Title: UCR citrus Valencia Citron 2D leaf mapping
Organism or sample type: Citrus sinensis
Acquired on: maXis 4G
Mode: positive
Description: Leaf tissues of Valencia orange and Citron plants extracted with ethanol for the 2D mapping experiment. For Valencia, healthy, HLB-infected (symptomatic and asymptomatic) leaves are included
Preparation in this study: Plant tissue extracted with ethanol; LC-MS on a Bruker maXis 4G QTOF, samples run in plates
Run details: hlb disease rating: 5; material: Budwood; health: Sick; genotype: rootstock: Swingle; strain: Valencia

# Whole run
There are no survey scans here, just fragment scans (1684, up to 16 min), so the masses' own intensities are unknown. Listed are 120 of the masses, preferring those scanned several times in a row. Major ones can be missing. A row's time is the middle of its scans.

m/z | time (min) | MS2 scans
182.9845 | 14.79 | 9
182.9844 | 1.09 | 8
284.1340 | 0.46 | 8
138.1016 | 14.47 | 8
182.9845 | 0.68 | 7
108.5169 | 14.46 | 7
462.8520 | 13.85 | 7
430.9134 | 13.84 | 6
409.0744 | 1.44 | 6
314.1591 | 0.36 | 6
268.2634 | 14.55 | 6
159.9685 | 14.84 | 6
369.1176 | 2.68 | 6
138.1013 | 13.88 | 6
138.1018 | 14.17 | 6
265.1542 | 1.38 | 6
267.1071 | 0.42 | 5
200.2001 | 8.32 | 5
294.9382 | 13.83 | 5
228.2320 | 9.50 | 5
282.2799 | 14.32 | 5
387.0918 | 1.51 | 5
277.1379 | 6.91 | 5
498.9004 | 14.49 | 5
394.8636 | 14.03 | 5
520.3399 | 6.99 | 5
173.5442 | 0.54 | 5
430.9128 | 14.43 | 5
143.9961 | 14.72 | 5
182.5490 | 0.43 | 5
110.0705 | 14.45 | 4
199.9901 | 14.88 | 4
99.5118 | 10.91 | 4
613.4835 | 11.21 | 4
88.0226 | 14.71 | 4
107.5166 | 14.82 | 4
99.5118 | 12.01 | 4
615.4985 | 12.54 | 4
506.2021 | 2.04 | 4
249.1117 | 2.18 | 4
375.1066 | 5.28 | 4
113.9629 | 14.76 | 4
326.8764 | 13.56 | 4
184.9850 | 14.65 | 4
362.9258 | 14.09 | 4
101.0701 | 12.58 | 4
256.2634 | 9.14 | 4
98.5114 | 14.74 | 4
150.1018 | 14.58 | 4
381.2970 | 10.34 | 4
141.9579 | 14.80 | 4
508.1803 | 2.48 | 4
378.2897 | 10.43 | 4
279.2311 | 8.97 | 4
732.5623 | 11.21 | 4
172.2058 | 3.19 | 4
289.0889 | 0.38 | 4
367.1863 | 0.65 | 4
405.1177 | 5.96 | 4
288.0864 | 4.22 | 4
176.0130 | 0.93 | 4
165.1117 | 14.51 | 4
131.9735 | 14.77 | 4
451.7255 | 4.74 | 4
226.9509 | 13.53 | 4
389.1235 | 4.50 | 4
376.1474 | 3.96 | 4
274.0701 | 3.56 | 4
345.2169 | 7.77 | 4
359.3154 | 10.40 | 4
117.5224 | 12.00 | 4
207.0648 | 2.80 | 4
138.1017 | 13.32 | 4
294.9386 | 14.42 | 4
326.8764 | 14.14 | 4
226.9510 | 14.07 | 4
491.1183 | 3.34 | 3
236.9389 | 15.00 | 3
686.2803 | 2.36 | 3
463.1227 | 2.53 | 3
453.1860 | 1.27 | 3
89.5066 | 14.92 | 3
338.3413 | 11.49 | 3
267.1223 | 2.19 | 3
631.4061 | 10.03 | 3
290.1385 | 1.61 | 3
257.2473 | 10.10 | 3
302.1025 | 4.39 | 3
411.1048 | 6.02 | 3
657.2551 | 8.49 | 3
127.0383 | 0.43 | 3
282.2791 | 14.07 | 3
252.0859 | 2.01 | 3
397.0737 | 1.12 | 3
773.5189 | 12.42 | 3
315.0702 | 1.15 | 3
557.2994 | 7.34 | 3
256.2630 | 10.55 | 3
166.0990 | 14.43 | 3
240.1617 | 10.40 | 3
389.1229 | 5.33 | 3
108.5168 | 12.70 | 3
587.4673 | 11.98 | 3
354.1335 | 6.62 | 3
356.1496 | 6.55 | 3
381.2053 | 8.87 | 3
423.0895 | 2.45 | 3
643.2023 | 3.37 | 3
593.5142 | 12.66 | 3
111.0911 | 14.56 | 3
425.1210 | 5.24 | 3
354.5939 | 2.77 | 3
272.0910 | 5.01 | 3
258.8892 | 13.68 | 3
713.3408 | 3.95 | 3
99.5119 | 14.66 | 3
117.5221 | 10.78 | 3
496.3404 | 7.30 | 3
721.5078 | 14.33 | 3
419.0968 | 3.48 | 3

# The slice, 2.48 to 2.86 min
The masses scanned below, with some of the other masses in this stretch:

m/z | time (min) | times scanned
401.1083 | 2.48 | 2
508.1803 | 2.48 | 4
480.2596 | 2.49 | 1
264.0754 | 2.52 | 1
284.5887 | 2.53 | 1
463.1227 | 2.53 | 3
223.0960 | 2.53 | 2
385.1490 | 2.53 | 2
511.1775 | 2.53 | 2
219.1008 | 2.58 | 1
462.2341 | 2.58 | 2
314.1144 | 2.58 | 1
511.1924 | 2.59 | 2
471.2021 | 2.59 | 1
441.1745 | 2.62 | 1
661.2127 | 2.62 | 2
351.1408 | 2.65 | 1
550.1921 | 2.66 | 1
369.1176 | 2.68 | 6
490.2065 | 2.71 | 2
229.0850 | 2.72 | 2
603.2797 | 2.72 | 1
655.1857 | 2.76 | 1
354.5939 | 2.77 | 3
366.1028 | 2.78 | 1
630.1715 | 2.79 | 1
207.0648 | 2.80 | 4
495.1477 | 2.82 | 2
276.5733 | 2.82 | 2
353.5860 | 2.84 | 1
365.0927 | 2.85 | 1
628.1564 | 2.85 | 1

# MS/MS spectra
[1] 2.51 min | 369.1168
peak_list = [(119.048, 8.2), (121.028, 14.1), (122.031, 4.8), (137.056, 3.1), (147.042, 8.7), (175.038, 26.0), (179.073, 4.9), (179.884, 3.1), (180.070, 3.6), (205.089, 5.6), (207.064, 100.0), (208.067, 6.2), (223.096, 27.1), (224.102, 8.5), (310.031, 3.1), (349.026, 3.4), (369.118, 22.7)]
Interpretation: C17H21O9+; most likely C17H20O9 as [M+H]+. No structure assigned.
Peak assignments:
  119.048 = C8H7O+
  121.028 = C7H5O2+
  147.042 = C9H7O2+
  175.038 = C10H7O3+
  207.064 = C11H11O4+
  223.096 = C12H15O4+
  369.118 = C17H21O9+ precursor

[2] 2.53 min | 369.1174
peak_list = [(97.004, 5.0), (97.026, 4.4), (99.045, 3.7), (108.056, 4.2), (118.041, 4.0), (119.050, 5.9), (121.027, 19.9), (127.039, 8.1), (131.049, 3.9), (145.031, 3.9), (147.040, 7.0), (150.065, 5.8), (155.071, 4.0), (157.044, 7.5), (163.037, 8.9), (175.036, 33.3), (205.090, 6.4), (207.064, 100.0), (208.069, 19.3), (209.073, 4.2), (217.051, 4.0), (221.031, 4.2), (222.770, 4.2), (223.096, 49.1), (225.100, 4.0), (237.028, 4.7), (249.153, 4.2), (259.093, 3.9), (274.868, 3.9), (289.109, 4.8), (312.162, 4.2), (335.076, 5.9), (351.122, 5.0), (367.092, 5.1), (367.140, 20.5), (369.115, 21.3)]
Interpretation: C17H21O9+; most likely C17H20O9 as [M+H]+. No structure assigned.
Peak assignments:
  119.050 = C8H7O+
  121.027 = C7H5O2+
  127.039 = C6H7O3+
  155.071 = C8H11O3+
  207.064 = C11H11O4+
  217.051 = C12H9O4+
  221.031 = C7H9O8+
  223.096 = C12H15O4+
  289.109 = C16H17O5+
  335.076 = C16H15O8+
  369.115 = C17H21O9+ precursor

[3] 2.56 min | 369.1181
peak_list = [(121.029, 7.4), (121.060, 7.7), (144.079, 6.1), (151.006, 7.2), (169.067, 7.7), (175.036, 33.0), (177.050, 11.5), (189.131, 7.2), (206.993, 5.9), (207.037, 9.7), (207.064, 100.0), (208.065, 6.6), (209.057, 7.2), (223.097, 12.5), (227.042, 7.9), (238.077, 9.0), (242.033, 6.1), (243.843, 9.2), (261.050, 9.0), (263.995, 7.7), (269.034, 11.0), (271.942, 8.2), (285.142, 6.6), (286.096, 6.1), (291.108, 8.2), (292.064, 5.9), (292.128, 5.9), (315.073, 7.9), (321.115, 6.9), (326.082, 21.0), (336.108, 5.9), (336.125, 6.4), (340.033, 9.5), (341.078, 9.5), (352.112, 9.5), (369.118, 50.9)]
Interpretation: Ion formula probably C17H21O9+.
Peak assignments:
  121.029 = C7H5O2+
  207.064 = C11H11O4+
  223.097 = C12H15O4+
  315.073 = C13H15O9+
  369.118 = C17H21O9+ precursor

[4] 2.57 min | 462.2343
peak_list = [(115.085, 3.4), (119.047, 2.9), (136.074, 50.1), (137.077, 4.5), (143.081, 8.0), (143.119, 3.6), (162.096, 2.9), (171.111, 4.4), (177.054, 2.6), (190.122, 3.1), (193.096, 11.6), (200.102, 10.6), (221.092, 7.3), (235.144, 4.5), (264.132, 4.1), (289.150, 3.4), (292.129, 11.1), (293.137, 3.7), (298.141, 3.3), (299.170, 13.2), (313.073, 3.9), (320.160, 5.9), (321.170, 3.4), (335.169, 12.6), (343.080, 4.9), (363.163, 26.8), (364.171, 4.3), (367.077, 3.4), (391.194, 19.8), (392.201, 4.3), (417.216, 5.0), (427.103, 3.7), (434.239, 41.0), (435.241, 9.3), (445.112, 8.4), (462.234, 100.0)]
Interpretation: C22H32N5O6+; most likely C22H31N5O6 as [M+H]+. No structure assigned. Class: Carboxylic acids and derivatives.
Peak assignments:
  143.081 = C6H11N2O2+
  143.119 = C7H15N2O+
  177.054 = C10H9O3+
  190.122 = C12H16NO+
  200.102 = C8H14N3O3+
  221.092 = C11H13N2O3+
  235.144 = C13H19N2O2+
  289.150 = C11H21N4O5+
  292.129 = C14H18N3O4+
  293.137 = C16H21O5+
  299.170 = C13H23N4O4+
  320.160 = C16H22N3O4+
  335.169 = C16H23N4O4+
  363.163 = C17H23N4O5+
  391.194 = C19H27N4O5+
  417.216 = C21H29N4O5+
  434.239 = C21H32N5O5+
  462.234 = C22H32N5O6+ precursor

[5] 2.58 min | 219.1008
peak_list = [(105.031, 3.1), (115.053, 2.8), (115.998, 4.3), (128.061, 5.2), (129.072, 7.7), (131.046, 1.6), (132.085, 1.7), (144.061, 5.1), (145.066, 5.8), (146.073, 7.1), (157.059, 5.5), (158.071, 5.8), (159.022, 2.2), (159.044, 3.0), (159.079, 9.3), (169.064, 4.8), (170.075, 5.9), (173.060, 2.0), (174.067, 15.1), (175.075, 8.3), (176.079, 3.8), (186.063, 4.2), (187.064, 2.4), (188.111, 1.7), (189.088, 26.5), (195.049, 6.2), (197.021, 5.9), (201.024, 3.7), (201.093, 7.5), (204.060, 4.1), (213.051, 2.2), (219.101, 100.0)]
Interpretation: Ion formula C13H15O3+; adduct and structure open.

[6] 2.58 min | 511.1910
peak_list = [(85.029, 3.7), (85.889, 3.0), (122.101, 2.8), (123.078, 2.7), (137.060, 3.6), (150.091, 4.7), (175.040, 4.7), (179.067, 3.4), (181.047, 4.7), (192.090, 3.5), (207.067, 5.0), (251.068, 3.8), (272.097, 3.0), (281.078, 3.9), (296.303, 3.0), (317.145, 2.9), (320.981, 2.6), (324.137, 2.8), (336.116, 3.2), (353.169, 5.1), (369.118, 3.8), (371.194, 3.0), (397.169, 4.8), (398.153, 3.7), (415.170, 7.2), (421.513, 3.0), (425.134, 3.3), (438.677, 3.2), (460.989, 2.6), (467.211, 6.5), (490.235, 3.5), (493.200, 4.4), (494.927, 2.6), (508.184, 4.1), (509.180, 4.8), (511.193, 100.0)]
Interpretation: Ion formula probably C26H32NaO9+. A better scan would help confirm this.

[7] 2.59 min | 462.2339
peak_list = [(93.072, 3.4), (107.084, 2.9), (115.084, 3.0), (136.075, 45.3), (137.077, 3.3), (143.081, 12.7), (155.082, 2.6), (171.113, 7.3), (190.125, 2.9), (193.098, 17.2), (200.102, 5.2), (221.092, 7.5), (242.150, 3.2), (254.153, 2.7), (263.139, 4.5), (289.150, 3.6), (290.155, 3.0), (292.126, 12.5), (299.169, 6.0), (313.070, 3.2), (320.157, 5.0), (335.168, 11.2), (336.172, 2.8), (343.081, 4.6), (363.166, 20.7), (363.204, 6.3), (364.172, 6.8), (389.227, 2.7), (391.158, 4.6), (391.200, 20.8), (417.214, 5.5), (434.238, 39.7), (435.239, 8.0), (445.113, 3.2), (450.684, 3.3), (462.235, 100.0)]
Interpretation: C22H32N5O6+; most likely C22H31N5O6 as [M+H]+. No structure assigned. Class: Carboxylic acids and derivatives.
Peak assignments:
  107.084 = C8H11+
  136.075 = C8H10NO+
  143.081 = C6H11N2O2+
  155.082 = C7H11N2O2+
  171.113 = C8H15N2O2+
  193.098 = C10H13N2O2+
  200.102 = C8H14N3O3+
  221.092 = C11H13N2O3+
  242.150 = C11H20N3O3+
  254.153 = C17H20NO+
  263.139 = C14H19N2O3+
  289.150 = C11H21N4O5+
  290.155 = C20H20NO+
  299.169 = C13H23N4O4+
  320.157 = C11H22N5O6+
  335.168 = C16H23N4O4+
  363.166 = C17H23N4O5+
  363.204 = C18H27N4O4+
  391.158 = C18H23N4O6+
  417.214 = C21H29N4O5+
  434.238 = C21H32N5O5+
  462.235 = C22H32N5O6+ precursor

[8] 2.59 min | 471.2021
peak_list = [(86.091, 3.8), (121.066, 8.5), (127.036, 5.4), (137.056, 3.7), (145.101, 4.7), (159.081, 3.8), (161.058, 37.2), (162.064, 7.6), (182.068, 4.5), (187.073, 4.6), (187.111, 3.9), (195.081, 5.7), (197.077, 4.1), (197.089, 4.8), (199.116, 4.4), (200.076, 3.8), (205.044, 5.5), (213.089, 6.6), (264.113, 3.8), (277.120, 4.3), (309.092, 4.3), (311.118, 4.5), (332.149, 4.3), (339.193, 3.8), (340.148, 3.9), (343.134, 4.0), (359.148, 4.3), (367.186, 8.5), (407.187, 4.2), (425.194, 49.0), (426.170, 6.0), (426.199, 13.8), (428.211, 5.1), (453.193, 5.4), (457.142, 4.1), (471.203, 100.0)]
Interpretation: Tentatively Limonin, CC1(C)OC2CC(=O)OCC23C1CC(=O)C1(C)C3CCC2(C)C(c3ccoc3)OC(=O)C3OC321 (C26H30O8, [M+H]+). Class: Steroids and steroid derivatives.
Structure candidates for C26H30O8 [M+H]+, most likely first:
  Limonin, CC1(C)OC2CC(=O)OCC23C1CC(=O)C1(C)C3CCC2(C)C(c3ccoc3)OC(=O)C3OC321 0.61
  CC1(C)OC2CC(=O)OCC23C1CC(=O)C1(C)C3CCC2(C)C(c3ccco3)OC(=O)C3OC321 0.09
  CC1(O)CC2CC(=O)OCC23C1CC(=O)C1(C)C3CCC2(C)C(c3ccoc3)OC(=O)C3OC321 0.04
  CC1(C)OC2CCC(=O)OC23C1CC(=O)C1(C)C3CCC2(C)C(c3ccoc3)OC(=O)C3OC321 0.03
  none of these 0.23
Peak assignments:
  145.101 = C11H13+
  159.081 = C11H11O+
  161.058 = C10H9O2+
  187.111 = C13H15O+
  195.081 = C14H11O+
  213.089 = C14H13O2+
  277.120 = C19H17O2+
  339.193 = C22H27O3+
  343.134 = C23H19O3+
  359.148 = C20H23O6+
  407.187 = C25H27O5+
  425.194 = C25H29O6+
  453.193 = C26H29O7+
  471.203 = C26H31O8+ precursor

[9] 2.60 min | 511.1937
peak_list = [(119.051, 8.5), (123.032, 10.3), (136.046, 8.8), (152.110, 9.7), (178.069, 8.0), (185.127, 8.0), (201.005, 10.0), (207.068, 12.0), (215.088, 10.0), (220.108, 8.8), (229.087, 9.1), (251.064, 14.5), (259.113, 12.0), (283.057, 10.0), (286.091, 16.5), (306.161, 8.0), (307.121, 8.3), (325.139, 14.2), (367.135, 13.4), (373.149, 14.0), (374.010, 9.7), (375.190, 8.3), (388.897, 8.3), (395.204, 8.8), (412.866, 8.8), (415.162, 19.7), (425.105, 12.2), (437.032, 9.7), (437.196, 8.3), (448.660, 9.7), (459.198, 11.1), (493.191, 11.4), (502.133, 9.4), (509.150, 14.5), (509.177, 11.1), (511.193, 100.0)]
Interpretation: Ion formula probably C26H32NaO9+. A better scan would help confirm this.

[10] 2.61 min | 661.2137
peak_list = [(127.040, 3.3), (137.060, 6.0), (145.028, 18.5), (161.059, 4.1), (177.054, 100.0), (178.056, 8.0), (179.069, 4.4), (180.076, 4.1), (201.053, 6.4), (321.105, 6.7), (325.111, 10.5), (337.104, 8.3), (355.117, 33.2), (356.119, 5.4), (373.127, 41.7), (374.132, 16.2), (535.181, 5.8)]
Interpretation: Ion formula C32H37O15+; adduct and structure open.
Peak assignments:
  137.060 = C8H9O2+
  145.028 = C9H5O2+
  161.059 = C10H9O2+
  177.054 = C10H9O3+
  179.069 = C10H11O3+
  201.053 = C12H9O3+
  321.105 = C9H21O12+
  325.111 = C12H21O10+
  337.104 = C20H17O5+
  355.117 = C20H19O6+
  373.127 = C20H21O7+
  535.181 = C26H31O12+

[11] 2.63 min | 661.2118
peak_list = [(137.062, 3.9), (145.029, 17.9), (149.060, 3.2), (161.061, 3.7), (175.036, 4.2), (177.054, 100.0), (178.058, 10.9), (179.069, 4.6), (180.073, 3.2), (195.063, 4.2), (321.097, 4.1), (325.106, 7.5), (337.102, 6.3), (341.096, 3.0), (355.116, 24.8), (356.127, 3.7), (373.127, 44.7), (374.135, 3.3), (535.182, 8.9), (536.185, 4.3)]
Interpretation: Ion formula C32H37O15+; adduct and structure open.
Peak assignments:
  145.029 = C9H5O2+
  177.054 = C10H9O3+
  179.069 = C10H11O3+
  321.097 = C16H17O7+
  325.106 = C19H17O5+
  355.116 = C20H19O6+
  373.127 = C20H21O7+
  535.182 = C26H31O12+

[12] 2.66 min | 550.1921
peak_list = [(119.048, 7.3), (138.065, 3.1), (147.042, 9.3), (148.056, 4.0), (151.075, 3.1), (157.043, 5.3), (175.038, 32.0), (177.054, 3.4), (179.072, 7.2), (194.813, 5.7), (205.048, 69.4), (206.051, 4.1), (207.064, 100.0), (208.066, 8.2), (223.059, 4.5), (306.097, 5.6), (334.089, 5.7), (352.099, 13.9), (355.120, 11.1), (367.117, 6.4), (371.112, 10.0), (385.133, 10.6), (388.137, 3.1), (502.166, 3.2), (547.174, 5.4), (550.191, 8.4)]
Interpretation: C26H32NO12+; most likely C26H31NO12 as [M+H]+. No structure assigned.
Structure candidates for C26H31NO12 [M+H]+, most likely first:
  COc1cc(C(O)C(CO)Oc2c(OC)cc(C=CC(=O)NC(CCC(=O)O)C(=O)O)cc2OC)ccc1O (in silico) 0.15
  none of these 0.85
Peak assignments:
  119.048 = C8H7O+
  147.042 = C9H7O2+
  175.038 = C10H7O3+
  205.048 = C11H9O4+
  207.064 = C11H11O4+
  223.059 = C11H11O5+
  306.097 = C15H16NO6+
  367.117 = C21H19O6+
  371.112 = C20H19O7+
  385.133 = C14H25O12+
  550.191 = C26H32NO12+ precursor

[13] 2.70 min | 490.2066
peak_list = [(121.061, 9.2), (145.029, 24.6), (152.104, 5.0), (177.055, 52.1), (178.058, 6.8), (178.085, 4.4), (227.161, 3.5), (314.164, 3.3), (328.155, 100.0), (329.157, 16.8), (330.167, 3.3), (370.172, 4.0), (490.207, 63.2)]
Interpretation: C25H32NO9+; most likely C25H31NO9 as [M+H]+. No structure assigned.
Peak assignments:
  145.029 = C9H5O2+
  177.055 = C10H9O3+
  178.085 = C10H12NO2+
  328.155 = C19H22NO4+
  490.207 = C25H32NO9+ precursor

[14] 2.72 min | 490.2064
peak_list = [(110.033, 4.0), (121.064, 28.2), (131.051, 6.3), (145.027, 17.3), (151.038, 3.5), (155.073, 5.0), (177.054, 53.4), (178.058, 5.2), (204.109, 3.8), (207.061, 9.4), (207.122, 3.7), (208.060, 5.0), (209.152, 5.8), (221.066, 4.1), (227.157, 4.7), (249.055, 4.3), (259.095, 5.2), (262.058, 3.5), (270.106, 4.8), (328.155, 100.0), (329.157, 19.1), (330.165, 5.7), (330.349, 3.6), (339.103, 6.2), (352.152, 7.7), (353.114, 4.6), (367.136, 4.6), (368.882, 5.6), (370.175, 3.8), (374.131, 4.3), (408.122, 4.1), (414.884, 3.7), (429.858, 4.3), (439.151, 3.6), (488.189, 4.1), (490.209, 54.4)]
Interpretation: C25H32NO9+; most likely C25H31NO9 as [M+H]+. No structure assigned.
Peak assignments:
  121.064 = C8H9O+
  145.027 = C9H5O2+
  177.054 = C10H9O3+
  208.060 = C10H10NO4+
  209.152 = C13H21O2+
  221.066 = C8H13O7+
  249.055 = C16H9O3+
  259.095 = C15H15O4+
  328.155 = C19H22NO4+
  367.136 = C18H23O8+
  490.209 = C25H32NO9+ precursor

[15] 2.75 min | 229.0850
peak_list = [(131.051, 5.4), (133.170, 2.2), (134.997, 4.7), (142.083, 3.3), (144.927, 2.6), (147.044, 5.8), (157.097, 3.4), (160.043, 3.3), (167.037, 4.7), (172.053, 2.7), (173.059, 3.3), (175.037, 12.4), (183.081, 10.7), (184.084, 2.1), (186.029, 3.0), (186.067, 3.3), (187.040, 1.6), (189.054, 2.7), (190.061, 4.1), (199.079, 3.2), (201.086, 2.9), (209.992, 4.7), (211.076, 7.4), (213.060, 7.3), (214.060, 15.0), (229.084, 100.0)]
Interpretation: Ion formula C14H13O3+; adduct and structure open.
Structure candidates, most likely first:
  Seselin, CC1(C)C=Cc2c(ccc3ccc(=O)oc23)O1 as [M+H]+ 0.10
  Marmesin, CC(C)(O)C1Cc2cc3ccc(=O)oc3cc2O1 as [M+H-H2O]+ 0.04
  1-methyl-2,3-dihydro-1H-benzo[f]chromene-7,10-dione, CC1CCOc2ccc3c(c21)C(=O)C=CC3=O as [M+H]+ 0.04
  none of these 0.82
Peak assignments:
  147.044 = C9H7O2+
  173.059 = C11H9O2+
  175.037 = C10H7O3+
  183.081 = C13H11O+
  187.040 = C11H7O3+
  189.054 = C11H9O3+
  211.076 = C14H11O2+
  229.084 = C14H13O3+ precursor

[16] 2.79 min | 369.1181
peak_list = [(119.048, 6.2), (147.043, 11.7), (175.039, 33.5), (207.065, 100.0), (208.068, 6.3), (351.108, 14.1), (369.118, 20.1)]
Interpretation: Ion formula C17H21O9+; adduct and structure open. Class: Cinnamic acids and derivatives.
Peak assignments:
  119.048 = C8H7O+
  147.043 = C9H7O2+
  175.039 = C10H7O3+
  207.065 = C11H11O4+
  351.108 = C17H19O8+
  369.118 = C17H21O9+ precursor

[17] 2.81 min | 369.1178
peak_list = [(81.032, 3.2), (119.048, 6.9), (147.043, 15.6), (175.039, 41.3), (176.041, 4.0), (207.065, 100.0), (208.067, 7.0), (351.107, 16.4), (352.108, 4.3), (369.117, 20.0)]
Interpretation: Ion formula C17H21O9+; adduct and structure open. Class: Cinnamic acids and derivatives.
Peak assignments:
  119.048 = C8H7O+
  147.043 = C9H7O2+
  175.039 = C10H7O3+
  207.065 = C11H11O4+
  351.107 = C17H19O8+
  369.117 = C17H21O9+ precursor

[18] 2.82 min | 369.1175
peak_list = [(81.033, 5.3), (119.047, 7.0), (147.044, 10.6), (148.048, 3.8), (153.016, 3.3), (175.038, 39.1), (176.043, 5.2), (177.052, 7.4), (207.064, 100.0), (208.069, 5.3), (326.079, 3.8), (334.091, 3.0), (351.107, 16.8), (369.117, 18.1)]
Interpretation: Ion formula C17H21O9+; adduct and structure open. Class: Cinnamic acids and derivatives.
Peak assignments:
  81.033 = C5H5O+
  147.044 = C9H7O2+
  175.038 = C10H7O3+
  207.064 = C11H11O4+
  351.107 = C17H19O8+
  369.117 = C17H21O9+ precursor

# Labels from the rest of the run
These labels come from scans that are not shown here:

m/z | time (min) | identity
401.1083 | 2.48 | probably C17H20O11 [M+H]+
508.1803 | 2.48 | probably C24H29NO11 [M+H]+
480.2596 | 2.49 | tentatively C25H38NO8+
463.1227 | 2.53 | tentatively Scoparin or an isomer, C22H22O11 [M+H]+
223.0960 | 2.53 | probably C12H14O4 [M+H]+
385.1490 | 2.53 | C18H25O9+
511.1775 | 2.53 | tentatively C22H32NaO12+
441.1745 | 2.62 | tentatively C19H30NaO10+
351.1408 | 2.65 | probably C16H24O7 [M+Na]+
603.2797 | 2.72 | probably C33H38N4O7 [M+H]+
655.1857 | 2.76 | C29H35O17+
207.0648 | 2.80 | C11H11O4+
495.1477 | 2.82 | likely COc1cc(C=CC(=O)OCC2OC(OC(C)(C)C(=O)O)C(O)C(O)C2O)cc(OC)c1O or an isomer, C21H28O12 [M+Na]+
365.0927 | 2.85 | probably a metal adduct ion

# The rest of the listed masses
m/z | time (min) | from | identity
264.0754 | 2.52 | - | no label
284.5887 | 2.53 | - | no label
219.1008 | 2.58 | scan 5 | probably C13H15O3+
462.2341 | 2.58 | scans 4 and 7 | probably C22H31N5O6 [M+H]+
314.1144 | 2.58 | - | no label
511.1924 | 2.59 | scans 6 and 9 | tentatively C26H32NaO9+
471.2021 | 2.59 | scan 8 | tentatively Limonin, C26H30O8 [M+H]+
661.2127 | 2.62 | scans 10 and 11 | C32H37O15+
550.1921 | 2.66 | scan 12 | probably C26H31NO12 [M+H]+
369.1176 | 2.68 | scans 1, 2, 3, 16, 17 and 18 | probably C17H20O9 [M+H]+
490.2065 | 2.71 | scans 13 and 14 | probably C25H31NO9 [M+H]+
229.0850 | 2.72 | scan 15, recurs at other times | C14H13O3+ (perhaps background, or a peak's tail)
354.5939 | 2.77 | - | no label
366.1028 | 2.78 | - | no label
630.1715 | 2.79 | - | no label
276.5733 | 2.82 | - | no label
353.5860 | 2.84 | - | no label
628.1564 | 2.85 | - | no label